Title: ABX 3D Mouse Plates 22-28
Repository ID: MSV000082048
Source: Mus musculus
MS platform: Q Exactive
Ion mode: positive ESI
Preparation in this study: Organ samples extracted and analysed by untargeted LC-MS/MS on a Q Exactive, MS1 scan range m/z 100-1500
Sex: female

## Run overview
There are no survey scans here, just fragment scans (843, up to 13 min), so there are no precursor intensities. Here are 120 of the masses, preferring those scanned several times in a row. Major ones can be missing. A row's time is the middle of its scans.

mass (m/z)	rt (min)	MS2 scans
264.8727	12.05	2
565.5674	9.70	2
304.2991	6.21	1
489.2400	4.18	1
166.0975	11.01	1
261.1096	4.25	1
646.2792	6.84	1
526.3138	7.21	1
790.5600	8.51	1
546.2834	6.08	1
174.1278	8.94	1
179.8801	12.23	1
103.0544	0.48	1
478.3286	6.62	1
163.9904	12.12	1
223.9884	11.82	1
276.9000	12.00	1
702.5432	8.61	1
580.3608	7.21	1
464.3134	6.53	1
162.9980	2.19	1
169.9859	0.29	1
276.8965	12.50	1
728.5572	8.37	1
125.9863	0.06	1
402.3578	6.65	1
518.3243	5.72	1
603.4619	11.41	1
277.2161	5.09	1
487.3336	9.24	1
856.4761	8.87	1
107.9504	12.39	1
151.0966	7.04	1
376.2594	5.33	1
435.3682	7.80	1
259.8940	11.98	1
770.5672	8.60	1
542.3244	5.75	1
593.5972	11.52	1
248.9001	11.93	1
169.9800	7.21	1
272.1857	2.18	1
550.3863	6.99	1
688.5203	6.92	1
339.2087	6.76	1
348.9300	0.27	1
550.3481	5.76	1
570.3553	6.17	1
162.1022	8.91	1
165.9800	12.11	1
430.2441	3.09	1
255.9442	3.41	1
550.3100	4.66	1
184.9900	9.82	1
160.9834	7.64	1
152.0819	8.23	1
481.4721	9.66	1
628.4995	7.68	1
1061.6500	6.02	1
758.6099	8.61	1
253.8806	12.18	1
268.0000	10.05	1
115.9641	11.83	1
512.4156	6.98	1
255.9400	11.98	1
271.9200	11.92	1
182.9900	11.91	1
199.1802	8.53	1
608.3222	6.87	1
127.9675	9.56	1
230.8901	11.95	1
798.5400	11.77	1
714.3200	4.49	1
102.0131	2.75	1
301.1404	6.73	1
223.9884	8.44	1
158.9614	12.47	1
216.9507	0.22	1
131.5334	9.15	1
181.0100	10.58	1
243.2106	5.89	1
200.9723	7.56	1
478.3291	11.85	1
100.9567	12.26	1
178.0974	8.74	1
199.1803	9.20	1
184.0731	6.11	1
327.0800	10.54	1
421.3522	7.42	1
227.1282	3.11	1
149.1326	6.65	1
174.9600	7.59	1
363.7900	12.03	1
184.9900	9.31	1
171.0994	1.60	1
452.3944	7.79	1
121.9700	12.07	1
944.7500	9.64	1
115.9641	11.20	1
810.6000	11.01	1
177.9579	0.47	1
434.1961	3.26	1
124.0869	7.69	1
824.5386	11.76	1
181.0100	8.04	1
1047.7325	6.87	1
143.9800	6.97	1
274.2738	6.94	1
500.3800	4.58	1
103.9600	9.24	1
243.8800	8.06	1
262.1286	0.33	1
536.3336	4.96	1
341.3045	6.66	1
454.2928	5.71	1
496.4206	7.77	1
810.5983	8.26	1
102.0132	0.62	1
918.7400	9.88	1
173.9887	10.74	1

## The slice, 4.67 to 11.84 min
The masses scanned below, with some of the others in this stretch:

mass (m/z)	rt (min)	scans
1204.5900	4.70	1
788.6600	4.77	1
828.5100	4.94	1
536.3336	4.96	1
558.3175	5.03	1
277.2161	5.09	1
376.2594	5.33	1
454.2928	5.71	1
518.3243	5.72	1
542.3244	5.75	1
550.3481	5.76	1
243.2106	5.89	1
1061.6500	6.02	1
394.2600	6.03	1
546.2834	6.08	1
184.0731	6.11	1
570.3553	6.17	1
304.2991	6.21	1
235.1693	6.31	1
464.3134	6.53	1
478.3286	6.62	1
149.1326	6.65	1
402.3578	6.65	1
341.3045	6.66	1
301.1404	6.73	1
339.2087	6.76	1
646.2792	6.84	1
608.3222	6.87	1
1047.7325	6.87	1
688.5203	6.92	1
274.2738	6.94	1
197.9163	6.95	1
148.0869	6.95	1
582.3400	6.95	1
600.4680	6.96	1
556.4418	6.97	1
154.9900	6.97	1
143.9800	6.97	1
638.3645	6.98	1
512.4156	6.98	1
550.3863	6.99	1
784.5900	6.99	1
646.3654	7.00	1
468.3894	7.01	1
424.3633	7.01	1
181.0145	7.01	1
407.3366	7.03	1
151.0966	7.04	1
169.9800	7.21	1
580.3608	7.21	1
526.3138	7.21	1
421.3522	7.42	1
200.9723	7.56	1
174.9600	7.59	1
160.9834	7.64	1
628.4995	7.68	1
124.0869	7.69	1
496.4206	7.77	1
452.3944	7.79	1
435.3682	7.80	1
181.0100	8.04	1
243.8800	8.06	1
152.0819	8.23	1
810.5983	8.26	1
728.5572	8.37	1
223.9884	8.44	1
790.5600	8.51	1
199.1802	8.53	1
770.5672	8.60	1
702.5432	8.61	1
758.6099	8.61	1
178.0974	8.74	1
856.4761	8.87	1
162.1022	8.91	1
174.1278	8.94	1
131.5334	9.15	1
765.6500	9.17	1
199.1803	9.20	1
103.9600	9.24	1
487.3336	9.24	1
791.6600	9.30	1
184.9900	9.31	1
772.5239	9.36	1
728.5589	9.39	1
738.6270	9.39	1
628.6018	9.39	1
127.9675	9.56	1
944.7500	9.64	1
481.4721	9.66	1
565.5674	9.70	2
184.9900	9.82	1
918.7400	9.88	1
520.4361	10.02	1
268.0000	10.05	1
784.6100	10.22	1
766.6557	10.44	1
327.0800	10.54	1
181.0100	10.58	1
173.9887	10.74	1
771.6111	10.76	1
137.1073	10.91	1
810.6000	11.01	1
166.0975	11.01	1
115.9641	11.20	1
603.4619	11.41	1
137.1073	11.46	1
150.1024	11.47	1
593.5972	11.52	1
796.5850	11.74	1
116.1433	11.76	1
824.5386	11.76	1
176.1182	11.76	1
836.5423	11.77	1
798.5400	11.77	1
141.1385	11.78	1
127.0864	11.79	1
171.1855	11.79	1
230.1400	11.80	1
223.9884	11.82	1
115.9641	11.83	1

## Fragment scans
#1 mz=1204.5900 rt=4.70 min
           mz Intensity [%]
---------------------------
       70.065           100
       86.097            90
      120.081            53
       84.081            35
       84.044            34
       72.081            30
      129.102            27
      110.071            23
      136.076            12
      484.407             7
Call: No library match. Formula: undetermined. Fragments with one fitting formula: 136.076 C8H10NO+, 129.102 C6H13N2O+, 120.081 C8H10N+, 110.071 C5H8N3+, 86.097 C5H12N+, 84.081 C5H10N+, 84.044 C4H6NO+, 72.081 C4H10N+, 70.065 C4H8N+. Possible markers: 120.081 (phenylalanine immonium), 110.071 (histidine immonium), 86.097 (leucine or isoleucine immonium).

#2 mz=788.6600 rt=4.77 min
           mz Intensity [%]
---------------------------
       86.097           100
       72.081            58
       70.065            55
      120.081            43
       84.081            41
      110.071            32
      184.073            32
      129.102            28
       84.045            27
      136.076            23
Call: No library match. Formula: undetermined. Fragments with one fitting formula: 136.076 C8H10NO+, 129.102 C6H13N2O+, 120.081 C8H10N+, 110.071 C5H8N3+, 86.097 C5H12N+, 84.081 C5H10N+, 84.045 C4H6NO+, 72.081 C4H10N+, 70.065 C4H8N+. Possible markers: 136.076 (tyrosine immonium), 120.081 (phenylalanine immonium), 110.071 (histidine immonium).

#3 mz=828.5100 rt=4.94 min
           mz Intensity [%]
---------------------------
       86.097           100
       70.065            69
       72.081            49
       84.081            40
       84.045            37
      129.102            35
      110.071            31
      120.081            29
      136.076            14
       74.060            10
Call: Best ion formula, uncertain: C43H74NO14+. This spectrum alone may not be enough to confirm it.

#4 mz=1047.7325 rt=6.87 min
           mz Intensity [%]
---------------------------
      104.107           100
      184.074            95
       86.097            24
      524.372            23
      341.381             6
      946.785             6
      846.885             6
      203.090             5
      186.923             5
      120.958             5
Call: Likely the lipid LPC 18:0 (C26H54NO7P, [2M+H]+). Another ion of the same compound would help confirm this.
Annotated peaks: 184.074 C5H15NO4P+; 104.107 C5H14NO+; 86.097 C5H12N+

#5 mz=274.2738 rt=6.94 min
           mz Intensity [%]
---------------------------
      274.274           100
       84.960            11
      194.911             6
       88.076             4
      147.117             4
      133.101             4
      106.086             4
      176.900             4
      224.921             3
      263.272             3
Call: Best ion formula, uncertain: C16H36NO2+.

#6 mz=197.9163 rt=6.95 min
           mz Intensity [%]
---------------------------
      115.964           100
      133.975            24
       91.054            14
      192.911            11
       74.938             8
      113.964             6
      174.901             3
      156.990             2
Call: Likely inorganic or metal-containing ion.

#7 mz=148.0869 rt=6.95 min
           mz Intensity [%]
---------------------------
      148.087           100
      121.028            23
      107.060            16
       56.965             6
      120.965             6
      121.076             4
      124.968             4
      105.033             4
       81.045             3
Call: Ion formula C8H10N3+; adduct and structure open.

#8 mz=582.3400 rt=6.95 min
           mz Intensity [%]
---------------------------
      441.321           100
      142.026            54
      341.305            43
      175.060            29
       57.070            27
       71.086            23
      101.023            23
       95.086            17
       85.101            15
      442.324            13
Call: A weak lead: PE 22:1;O2, C27H52NO10P, [M+H]+.
Annotated peaks: 441.321 C25H45O6+ (C2H8NO4P lost); 341.305 C21H41O3+; 175.060 C7H11O5+; 142.026 C2H9NO4P+; 101.023 C4H5O3+; 95.086 C7H11+; 85.101 C6H13+; 71.086 C5H11+; 57.070 C4H9+

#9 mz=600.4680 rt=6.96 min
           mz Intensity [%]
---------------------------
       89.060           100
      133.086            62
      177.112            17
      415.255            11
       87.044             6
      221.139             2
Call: Likely Polidocanol, CCCCCCCCCCCCOCCOCCOCCOCCOCCOCCOCCOCCOCCO or a close isomer (C30H62O10, [M+NH4]+). Likely class: Organooxygen compounds.
Annotated peaks: 415.255 C18H39O10+ (C12H27N lost); 177.112 C8H17O4+; 133.086 C6H13O3+; 89.060 C4H9O2+; 87.044 C4H7O2+

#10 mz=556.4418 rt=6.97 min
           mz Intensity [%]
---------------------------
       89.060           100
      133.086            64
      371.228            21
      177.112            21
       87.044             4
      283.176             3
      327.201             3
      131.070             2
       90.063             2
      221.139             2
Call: Likely Octaethylene glycol monododecyl ether, CCCCCCCCCCCCOCCOCCOCCOCCOCCOCCOCCOCCO or a close isomer (C28H58O9, [M+NH4]+).
Annotated peaks: 371.228 C16H35O9+ (C12H27N lost); 177.112 C8H17O4+; 133.086 C6H13O3+; 89.060 C4H9O2+; 87.044 C4H7O2+

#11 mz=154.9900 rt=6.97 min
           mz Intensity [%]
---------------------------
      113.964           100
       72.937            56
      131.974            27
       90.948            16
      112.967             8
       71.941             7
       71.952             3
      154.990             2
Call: Likely inorganic or metal-containing ion.

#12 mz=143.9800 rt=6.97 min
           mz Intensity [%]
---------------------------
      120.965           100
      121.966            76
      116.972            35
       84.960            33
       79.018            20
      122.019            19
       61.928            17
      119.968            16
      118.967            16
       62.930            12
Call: Likely inorganic or metal-containing ion.

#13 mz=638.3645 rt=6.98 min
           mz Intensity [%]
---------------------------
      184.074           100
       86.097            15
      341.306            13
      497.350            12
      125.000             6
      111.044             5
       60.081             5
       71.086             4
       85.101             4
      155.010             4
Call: Best ion formula, uncertain: C30H57NO11P+. Likely class: Glycerophospholipids. A better scan would help confirm this.
Annotated peaks: 341.306 C21H41O3+; 184.074 C5H15NO4P+; 155.010 C3H8O5P+; 125.000 C2H6O4P+; 111.044 C6H7O2+; 86.097 C5H12N+; 85.101 C6H13+; 71.086 C5H11+; 60.081 C3H10N+

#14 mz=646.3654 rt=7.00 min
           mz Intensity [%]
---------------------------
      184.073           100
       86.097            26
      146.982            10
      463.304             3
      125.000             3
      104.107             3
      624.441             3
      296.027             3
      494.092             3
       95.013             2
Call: Best ion formula, uncertain: C30H58NNaO10P+.
Annotated peaks: 146.982 C2H5NaO4P+; 86.097 C5H12N+

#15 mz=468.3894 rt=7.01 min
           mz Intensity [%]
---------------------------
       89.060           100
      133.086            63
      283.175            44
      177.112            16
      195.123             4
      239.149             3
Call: Likely formula C24H50O7 ([M+NH4]+, ion C24H54NO7+).
Ranked candidates for C24H50O7 [M+NH4]+: Hexaethylene glycol monododecyl ether, CCCCCCCCCCCCOCCOCCOCCOCCOCCOCCO 38%; CCCCCCCCCCC(C)OCCOCCOCCOCCOCCOCCO (in silico) 5%; not listed 57%
Annotated peaks: 283.175 C12H27O7+ (C12H27N lost)

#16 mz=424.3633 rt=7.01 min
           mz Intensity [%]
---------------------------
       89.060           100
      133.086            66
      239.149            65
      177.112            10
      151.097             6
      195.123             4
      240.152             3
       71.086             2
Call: Likely Laureth-5, CCCCCCCCCCCCOCCOCCOCCOCCOCCO or a close isomer (C22H46O6, [M+NH4]+). Likely class: Organooxygen compounds.
Ranked candidates for C22H46O6 [M+NH4]+: Laureth-5, CCCCCCCCCCCCOCCOCCOCCOCCOCCO 49%; CCCCCCCCCCC(C)OCCOCCOCCOCCOCCO 17%; CCCCCCCCCC(CC)OCCOCCOCCOCCOCCO 9%; CCCCCCCC(CCCC)OCCOCCOCCOCCOCCO 4%; not listed 21%
Annotated peaks: 239.149 C10H23O6+ (C12H27N lost); 195.123 C8H19O5+; 151.097 C6H15O4+

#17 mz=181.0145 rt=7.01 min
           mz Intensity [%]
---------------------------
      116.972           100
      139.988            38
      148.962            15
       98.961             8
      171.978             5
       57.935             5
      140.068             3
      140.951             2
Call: Likely inorganic or metal-containing ion.

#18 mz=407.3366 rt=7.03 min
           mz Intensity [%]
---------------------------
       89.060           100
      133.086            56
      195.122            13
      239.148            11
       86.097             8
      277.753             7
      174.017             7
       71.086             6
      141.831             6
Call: Comes out with scan 16, and together they fit one molecule, C22H46O6, as [M+NH4]+ there and [M+H]+ here. Likely Laureth-5, CCCCCCCCCCCCOCCOCCOCCOCCOCCO or a close isomer (C22H46O6, [M+H]+). Likely class: Organooxygen compounds.
Annotated peaks: 195.122 C8H19O5+; 71.086 C5H11+

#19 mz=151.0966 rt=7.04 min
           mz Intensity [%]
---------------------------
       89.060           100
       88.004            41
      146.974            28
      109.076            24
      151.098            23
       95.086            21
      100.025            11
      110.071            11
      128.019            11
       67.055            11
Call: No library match. Formula: undetermined. Fragments with one fitting formula: 110.071 C5H8N3+, 109.076 C6H9N2+, 89.060 C4H9O2+. Possible markers: 89.060 (polyethylene glycol unit).

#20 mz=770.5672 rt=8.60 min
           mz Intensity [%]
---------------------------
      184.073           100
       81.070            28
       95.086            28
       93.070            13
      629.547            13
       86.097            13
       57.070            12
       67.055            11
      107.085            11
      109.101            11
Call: Best ion formula, uncertain: C43H81NO8P+. A better scan would help confirm this.
Annotated peaks: 184.073 C5H15NO4P+; 109.101 C8H13+; 107.085 C8H11+; 95.086 C7H11+; 93.070 C7H9+; 86.097 C5H12N+; 81.070 C6H9+; 67.055 C5H7+; 57.070 C4H9+

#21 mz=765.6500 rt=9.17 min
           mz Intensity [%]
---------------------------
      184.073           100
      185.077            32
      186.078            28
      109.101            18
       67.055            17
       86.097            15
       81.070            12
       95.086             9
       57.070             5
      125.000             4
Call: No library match. Formula: undetermined. Fragments with one fitting formula: 109.101 C8H13+, 95.086 C7H11+, 86.097 C5H12N+, 81.070 C6H9+, 67.055 C5H7+.

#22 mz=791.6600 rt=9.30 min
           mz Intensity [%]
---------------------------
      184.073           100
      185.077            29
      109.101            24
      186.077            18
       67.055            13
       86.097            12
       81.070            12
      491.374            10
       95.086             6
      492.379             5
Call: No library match. Formula: undetermined. Fragments with one fitting formula: 109.101 C8H13+, 95.086 C7H11+, 86.097 C5H12N+, 81.070 C6H9+, 67.055 C5H7+.

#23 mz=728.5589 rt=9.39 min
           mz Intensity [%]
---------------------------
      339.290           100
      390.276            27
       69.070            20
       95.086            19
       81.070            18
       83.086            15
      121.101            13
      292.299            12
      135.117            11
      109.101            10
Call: Ion formula C41H79NO7P+; adduct and structure open. Likely class: Glycerophospholipids.
Annotated peaks: 390.276 C20H41NO4P+; 339.290 C21H39O3+; 135.117 C10H15+; 121.101 C9H13+; 109.101 C8H13+; 95.086 C7H11+; 83.086 C6H11+; 81.070 C6H9+; 69.070 C5H9+

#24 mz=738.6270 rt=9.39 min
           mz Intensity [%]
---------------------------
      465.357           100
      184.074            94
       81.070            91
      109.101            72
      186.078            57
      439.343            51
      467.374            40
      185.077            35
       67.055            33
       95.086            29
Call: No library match. Formula: undetermined. Fragments with one fitting formula: 109.101 C8H13+, 95.086 C7H11+, 81.070 C6H9+, 67.055 C5H7+.

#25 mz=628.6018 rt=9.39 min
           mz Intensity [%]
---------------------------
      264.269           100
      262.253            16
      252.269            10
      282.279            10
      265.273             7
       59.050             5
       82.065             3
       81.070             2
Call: Fragments are those of a ceramide. Mass fits Cer 18:1;O2/24:2, C42H79NO3, as [M+H-H2O]+. Double-bond positions are not determined.
Annotated peaks: 282.279 C18H36NO+; 264.269 C18H34N+; 262.253 C18H32N+; 252.269 C17H34N+; 59.050 C3H7O+

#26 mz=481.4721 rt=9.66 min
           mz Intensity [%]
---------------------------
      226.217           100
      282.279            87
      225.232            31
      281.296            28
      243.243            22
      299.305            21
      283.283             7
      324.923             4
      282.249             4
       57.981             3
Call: Likely formula C30H60N2O2 ([M+H]+, ion C30H61N2O2+).
Ranked candidates for C30H60N2O2 [M+H]+: CCCCCCCCCCCCCCCC(=O)NCCNC(=O)CCCCCCCCCCC (in silico) 18%; not listed 82%
Annotated peaks: 282.279 C18H36NO+ (C12H25NO lost); 281.296 C18H37N2+; 243.243 C14H31N2O+; 226.217 C14H28NO+; 225.232 C14H29N2+

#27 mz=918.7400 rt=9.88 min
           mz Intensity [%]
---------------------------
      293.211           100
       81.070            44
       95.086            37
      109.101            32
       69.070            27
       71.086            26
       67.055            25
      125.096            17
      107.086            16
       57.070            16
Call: Best ion formula, uncertain: C55H100NO9+.
Annotated peaks: 293.211 C18H29O3+; 125.096 C8H13O+; 109.101 C8H13+; 107.086 C8H11+; 95.086 C7H11+; 81.070 C6H9+; 71.086 C5H11+; 69.070 C5H9+; 67.055 C5H7+; 57.070 C4H9+

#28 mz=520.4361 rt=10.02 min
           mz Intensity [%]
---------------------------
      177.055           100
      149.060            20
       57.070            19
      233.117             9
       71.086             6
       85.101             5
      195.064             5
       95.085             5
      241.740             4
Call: Likely formula C32H54O4 ([M+NH4]+, ion C32H58NO4+).
Annotated peaks: 233.117 C14H17O3+; 195.064 C10H11O4+; 177.055 C10H9O3+; 149.060 C9H9O2+; 95.085 C7H11+; 85.101 C6H13+; 71.086 C5H11+; 57.070 C4H9+

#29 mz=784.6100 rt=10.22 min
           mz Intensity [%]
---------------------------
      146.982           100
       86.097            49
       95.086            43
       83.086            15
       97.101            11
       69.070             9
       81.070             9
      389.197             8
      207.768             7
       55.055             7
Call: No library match. Formula: undetermined. Fragments with one fitting formula: 97.101 C7H13+, 95.086 C7H11+, 86.097 C5H12N+, 83.086 C6H11+, 81.070 C6H9+, 69.070 C5H9+, 55.055 C4H7+. Possible markers: 86.097 (leucine or isoleucine immonium).

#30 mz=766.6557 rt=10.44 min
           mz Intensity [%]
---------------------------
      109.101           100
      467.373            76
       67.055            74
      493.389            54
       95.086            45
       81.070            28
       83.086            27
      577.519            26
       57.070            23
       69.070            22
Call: Best ion formula, uncertain: C46H88NO7+.
Annotated peaks: 577.519 C37H69O4+ (C9H19NO3 lost); 493.389 C30H53O5+; 467.373 C28H51O5+; 109.101 C8H13+; 95.086 C7H11+; 83.086 C6H11+; 81.070 C6H9+; 69.070 C5H9+; 67.055 C5H7+; 57.070 C4H9+

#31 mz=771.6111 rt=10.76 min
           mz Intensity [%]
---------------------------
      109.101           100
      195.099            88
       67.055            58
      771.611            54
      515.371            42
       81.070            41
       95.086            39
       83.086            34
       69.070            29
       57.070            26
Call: Best ion formula, uncertain: C46H84NaO7+.
Annotated peaks: 771.611 C46H84NaO7+ precursor; 515.371 C30H52NaO5+; 195.099 C9H16NaO3+; 109.101 C8H13+; 95.086 C7H11+; 83.086 C6H11+; 81.070 C6H9+; 69.070 C5H9+; 67.055 C5H7+; 57.070 C4H9+

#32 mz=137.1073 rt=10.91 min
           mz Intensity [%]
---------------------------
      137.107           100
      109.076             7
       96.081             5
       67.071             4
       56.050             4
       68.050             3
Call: Ion formula C8H13N2+; adduct and structure open.
Annotated peaks: 137.107 C8H13N2+ precursor; 109.076 C6H9N2+ (C2H4 lost); 96.081 C6H10N+ (C2H3N lost); 68.050 C4H6N+ (C4H7N lost); 56.050 C3H6N+ (C5H7N lost)

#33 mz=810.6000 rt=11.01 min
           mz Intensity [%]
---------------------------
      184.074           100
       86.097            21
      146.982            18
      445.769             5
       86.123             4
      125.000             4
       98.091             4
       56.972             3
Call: Likely formula C46H84NO8P ([M+H]+, ion C46H85NO8P+).
Annotated peaks: 184.074 C5H15NO4P+; 125.000 C2H6O4P+; 86.097 C5H12N+

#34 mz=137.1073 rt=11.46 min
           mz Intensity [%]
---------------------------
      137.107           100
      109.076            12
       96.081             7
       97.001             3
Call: Ion formula C8H13N2+; adduct and structure open.
Annotated peaks: 137.107 C8H13N2+ precursor; 109.076 C6H9N2+ (C2H4 lost); 96.081 C6H10N+ (C2H3N lost)

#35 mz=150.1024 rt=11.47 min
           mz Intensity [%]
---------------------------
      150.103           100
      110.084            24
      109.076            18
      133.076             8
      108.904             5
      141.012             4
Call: Ion formula C8H12N3+; adduct and structure open.
Annotated peaks: 150.103 C8H12N3+ precursor; 133.076 C8H9N2+ (NH3 lost); 109.076 C6H9N2+ (C2H3N lost)

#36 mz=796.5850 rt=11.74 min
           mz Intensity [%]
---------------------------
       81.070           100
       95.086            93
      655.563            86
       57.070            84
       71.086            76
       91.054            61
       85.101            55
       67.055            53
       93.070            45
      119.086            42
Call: Lipid PE 40:4 (C45H82NO8P, [M+H]+); chains and positions are not fixed.
Annotated peaks: 119.086 C9H11+; 95.086 C7H11+; 93.070 C7H9+; 91.054 C7H7+; 85.101 C6H13+; 81.070 C6H9+; 71.086 C5H11+; 67.055 C5H7+; 57.070 C4H9+

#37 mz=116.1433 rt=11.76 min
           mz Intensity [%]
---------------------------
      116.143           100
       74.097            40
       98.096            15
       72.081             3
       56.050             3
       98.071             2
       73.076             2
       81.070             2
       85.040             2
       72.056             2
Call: Likely formula C7H17N ([M+H]+, ion C7H18N+). Likely class: Organonitrogen compounds.
Ranked candidates for C7H17N [M+H]+: N,N-diethylpropan-2-amine, CCN(CC)C(C)C 10%; CCCN(CC)CC 6%; not listed 84%
Annotated peaks: 116.143 C7H18N+ precursor; 74.097 C4H12N+ (C3H6 lost); 72.081 C4H10N+ (C3H8 lost)

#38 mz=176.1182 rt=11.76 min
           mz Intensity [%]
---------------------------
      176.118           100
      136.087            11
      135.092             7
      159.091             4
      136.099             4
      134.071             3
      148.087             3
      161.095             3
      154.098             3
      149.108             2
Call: Ion formula C10H14N3+; adduct and structure open.
Annotated peaks: 176.118 C10H14N3+ precursor; 161.095 C9H11N3+•; 159.091 C10H11N2+ (NH3 lost); 149.108 C9H13N2+ (HCN lost); 148.087 C8H10N3+ (C2H4 lost); 136.099 C8H12N2+•; 136.087 C7H10N3+ (C3H4 lost); 135.092 C8H11N2+ (C2H3N lost); 134.071 C7H8N3+ (C3H6 lost)

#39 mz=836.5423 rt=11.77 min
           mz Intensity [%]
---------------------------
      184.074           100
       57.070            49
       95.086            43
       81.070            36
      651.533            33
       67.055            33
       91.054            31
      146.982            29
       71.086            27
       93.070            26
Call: Likely formula C46H78NO10P ([M+H]+, ion C46H79NO10P+). Likely class: Glycerophospholipids.
Annotated peaks: 184.074 C5H15NO4P+; 95.086 C7H11+; 93.070 C7H9+; 91.054 C7H7+; 81.070 C6H9+; 71.086 C5H11+; 67.055 C5H7+; 57.070 C4H9+

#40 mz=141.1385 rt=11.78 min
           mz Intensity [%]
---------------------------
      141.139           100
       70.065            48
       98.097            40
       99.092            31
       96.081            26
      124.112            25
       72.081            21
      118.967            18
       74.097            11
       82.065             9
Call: Ion formula C8H17N2+; adduct and structure open.
Annotated peaks: 141.139 C8H17N2+ precursor; 124.112 C8H14N+ (NH3 lost); 99.092 C5H11N2+ (C3H6 lost); 98.097 C6H12N+ (C2H5N lost); 96.081 C6H10N+ (C2H7N lost); 82.065 C5H8N+ (C3H9N lost); 74.097 C4H12N+ (C4H5N lost); 72.081 C4H10N+ (C4H7N lost); 70.065 C4H8N+ (C4H9N lost)

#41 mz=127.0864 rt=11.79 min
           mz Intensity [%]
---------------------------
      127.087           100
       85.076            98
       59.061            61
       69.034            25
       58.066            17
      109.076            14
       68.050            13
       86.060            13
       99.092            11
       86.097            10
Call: Ion formula C6H11N2O+; adduct and structure open.
Annotated peaks: 127.087 C6H11N2O+ precursor; 109.076 C6H9N2+ (H2O lost); 99.092 C5H11N2+ (CO lost); 86.060 C4H8NO+ (C2H3N lost); 85.076 C4H9N2+ (C2H2O lost); 69.034 C4H5O+ (C2H6N2 lost); 68.050 C4H6N+ (C2H5NO lost); 59.061 C2H7N2+ (C4H4O lost); 58.066 C3H8N+ (C3H3NO lost)

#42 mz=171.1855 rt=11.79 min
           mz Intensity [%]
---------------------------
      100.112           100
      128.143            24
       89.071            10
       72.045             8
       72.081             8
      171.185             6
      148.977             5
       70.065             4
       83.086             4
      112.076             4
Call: Ion formula C10H23N2+; adduct and structure open.
Annotated peaks: 171.185 C10H23N2+ precursor; 128.143 C8H18N+ (C2H5N lost); 100.112 C6H14N+ (C4H9N lost); 72.081 C4H10N+ (C6H13N lost); 70.065 C4H8N+ (C6H15N lost)

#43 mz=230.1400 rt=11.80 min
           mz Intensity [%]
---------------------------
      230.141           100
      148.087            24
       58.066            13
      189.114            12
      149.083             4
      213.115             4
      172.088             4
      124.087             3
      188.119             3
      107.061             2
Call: Ion formula C12H16N5+; adduct and structure open. Likely class: Diazines.
Annotated peaks: 230.141 C12H16N5+ precursor; 213.115 C12H13N4+ (NH3 lost); 189.114 C10H13N4+ (C2H3N lost); 188.119 C11H14N3+ (CH2N2 lost); 172.088 C10H10N3+ (C2H6N2 lost); 149.083 C7H9N4+ (C5H7N lost); 148.087 C8H10N3+ (C4H6N2 lost); 124.087 C6H10N3+ (C6H6N2 lost); 107.061 C6H7N2+ (C6H9N3 lost); 58.066 C3H8N+ (C9H8N4 lost)

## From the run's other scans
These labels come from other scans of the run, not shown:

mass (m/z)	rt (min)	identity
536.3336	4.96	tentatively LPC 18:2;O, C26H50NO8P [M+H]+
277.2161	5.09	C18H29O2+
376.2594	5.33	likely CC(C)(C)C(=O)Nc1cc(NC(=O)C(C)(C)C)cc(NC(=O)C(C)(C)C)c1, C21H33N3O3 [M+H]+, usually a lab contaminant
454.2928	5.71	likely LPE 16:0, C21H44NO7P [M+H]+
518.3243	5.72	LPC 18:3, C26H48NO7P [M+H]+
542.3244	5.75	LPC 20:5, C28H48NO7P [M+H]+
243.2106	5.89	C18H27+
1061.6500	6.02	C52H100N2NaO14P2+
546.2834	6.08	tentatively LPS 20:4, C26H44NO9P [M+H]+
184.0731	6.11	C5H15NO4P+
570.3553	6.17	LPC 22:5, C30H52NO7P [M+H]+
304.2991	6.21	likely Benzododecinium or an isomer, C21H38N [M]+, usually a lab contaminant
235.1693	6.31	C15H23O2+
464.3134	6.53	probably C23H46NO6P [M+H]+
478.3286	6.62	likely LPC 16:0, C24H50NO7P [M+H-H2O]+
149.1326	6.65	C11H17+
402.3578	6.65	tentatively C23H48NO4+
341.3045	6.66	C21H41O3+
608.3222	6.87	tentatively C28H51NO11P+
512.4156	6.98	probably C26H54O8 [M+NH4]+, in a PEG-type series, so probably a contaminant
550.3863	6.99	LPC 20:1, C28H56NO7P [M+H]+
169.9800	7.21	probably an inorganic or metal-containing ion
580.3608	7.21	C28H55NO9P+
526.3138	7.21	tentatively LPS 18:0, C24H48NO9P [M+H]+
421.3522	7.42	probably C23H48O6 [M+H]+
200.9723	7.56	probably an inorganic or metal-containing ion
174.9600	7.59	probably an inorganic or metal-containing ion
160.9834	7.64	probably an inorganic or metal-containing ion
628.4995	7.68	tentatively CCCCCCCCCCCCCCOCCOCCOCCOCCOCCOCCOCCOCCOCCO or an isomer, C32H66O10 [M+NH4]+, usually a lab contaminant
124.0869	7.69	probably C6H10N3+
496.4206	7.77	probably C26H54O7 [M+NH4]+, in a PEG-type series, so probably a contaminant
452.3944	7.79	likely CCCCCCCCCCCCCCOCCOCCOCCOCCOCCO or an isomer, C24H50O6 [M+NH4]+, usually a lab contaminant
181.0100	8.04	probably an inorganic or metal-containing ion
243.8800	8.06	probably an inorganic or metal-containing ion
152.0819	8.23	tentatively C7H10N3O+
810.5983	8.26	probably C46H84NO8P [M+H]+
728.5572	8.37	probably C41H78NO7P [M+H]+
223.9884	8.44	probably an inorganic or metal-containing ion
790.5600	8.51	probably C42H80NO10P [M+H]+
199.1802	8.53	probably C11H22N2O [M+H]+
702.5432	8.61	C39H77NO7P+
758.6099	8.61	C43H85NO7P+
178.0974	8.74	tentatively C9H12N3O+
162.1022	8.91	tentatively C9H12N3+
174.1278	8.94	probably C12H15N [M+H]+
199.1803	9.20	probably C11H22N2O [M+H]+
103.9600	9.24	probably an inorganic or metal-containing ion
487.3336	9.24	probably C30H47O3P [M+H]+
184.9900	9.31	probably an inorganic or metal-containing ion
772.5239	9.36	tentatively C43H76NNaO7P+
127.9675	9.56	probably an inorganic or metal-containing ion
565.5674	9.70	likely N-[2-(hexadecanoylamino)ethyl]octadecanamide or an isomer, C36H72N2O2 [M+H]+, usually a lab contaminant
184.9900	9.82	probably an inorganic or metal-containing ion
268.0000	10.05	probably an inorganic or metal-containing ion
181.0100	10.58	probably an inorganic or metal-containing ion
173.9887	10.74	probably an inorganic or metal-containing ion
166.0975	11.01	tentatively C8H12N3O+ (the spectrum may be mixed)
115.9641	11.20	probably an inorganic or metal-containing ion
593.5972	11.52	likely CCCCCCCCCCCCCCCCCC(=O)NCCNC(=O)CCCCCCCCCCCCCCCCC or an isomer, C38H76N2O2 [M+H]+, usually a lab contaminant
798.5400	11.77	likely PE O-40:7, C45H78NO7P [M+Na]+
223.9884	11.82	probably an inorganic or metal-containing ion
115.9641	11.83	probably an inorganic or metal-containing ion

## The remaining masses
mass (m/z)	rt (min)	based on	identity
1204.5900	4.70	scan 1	unknown
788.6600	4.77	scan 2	unknown
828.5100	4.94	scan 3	tentatively C43H74NO14+
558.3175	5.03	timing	probably [M+Na]+ of the molecule that gives 536.3336 (tentatively LPC 18:2;O)
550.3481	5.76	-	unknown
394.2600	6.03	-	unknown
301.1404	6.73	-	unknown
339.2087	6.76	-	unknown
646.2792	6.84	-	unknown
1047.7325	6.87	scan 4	likely LPC 18:0, C26H54NO7P [2M+H]+
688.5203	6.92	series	likely an ethoxylated polymer, in a series 44.026 Da apart in neutral mass
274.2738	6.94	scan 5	tentatively C16H36NO2+
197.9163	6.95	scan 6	probably an inorganic or metal-containing ion
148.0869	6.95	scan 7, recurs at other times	probably C8H10N3+ (perhaps background, or a peak's tail)
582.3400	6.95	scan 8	tentatively PE 22:1;O2, C27H52NO10P [M+H]+
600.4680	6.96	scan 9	likely Polidocanol or an isomer, C30H62O10 [M+NH4]+, usually a lab contaminant
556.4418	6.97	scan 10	likely Octaethylene glycol monododecyl ether or an isomer, C28H58O9 [M+NH4]+, usually a lab contaminant
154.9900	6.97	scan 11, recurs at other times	probably an inorganic or metal-containing ion (perhaps background, or a peak's tail)
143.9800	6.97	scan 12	probably an inorganic or metal-containing ion
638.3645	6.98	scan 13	tentatively C30H57NO11P+
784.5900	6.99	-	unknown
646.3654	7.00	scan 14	tentatively C30H58NNaO10P+
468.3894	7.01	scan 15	probably C24H50O7 [M+NH4]+, in a PEG-type series, so probably a contaminant
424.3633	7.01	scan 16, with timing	probably [M+NH4]+ of the molecule that gives 407.3366 (likely Laureth-5 or an isomer), usually a lab contaminant
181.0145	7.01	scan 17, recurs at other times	probably an inorganic or metal-containing ion (perhaps background, or a peak's tail)
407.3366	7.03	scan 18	likely Laureth-5 or an isomer, C22H46O6 [M+H]+, usually a lab contaminant
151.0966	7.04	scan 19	unknown
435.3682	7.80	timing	probably [M+H]+ of the molecule that gives 452.3944 (likely CCCCCCCCCCCCCCOCCOCCOCCOCCOCCO or an isomer), usually a lab contaminant
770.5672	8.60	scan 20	tentatively C43H81NO8P+
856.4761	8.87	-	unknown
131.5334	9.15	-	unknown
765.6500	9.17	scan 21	unknown
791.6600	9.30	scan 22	unknown
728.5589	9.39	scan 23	C41H79NO7P+
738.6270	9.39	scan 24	unknown
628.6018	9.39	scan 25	Cer 18:1;O2/24:2, C42H79NO3 [M+H-H2O]+
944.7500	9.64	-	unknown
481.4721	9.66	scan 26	probably C30H60N2O2 [M+H]+
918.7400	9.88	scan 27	tentatively C55H100NO9+
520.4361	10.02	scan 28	probably C32H54O4 [M+NH4]+
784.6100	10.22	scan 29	unknown
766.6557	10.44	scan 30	tentatively C46H88NO7+
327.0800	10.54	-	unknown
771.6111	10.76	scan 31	tentatively C46H84NaO7+
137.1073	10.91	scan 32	C8H13N2+
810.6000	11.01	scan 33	probably C46H84NO8P [M+H]+
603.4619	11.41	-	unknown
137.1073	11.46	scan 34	C8H13N2+
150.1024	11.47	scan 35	C8H12N3+
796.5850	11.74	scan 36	PE 40:4, C45H82NO8P [M+H]+
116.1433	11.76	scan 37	probably C7H17N [M+H]+
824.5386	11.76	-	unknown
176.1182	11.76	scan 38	C10H14N3+
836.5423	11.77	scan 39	probably C46H78NO10P [M+H]+
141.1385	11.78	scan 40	C8H17N2+
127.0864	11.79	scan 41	C6H11N2O+
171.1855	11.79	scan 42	C10H23N2+
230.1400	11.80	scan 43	C12H16N5+

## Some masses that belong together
- At 4.96 min, 2 masses probably come from one molecule, tentatively LPC 18:2;O (C26H50NO8P): 536.3336 [M+H]+ and 558.3175 [M+Na]+.
- At 7.03 min, 2 masses probably come from one molecule, likely Laureth-5 or an isomer (C22H46O6), usually a lab contaminant: 407.3366 [M+H]+ and 424.3633 [M+NH4]+.
- At 7.79 min, 2 masses probably come from one molecule, likely CCCCCCCCCCCCCCOCCOCCOCCOCCOCCO or an isomer (C24H50O6), usually a lab contaminant: 452.3944 [M+NH4]+ and 435.3682 [M+H]+.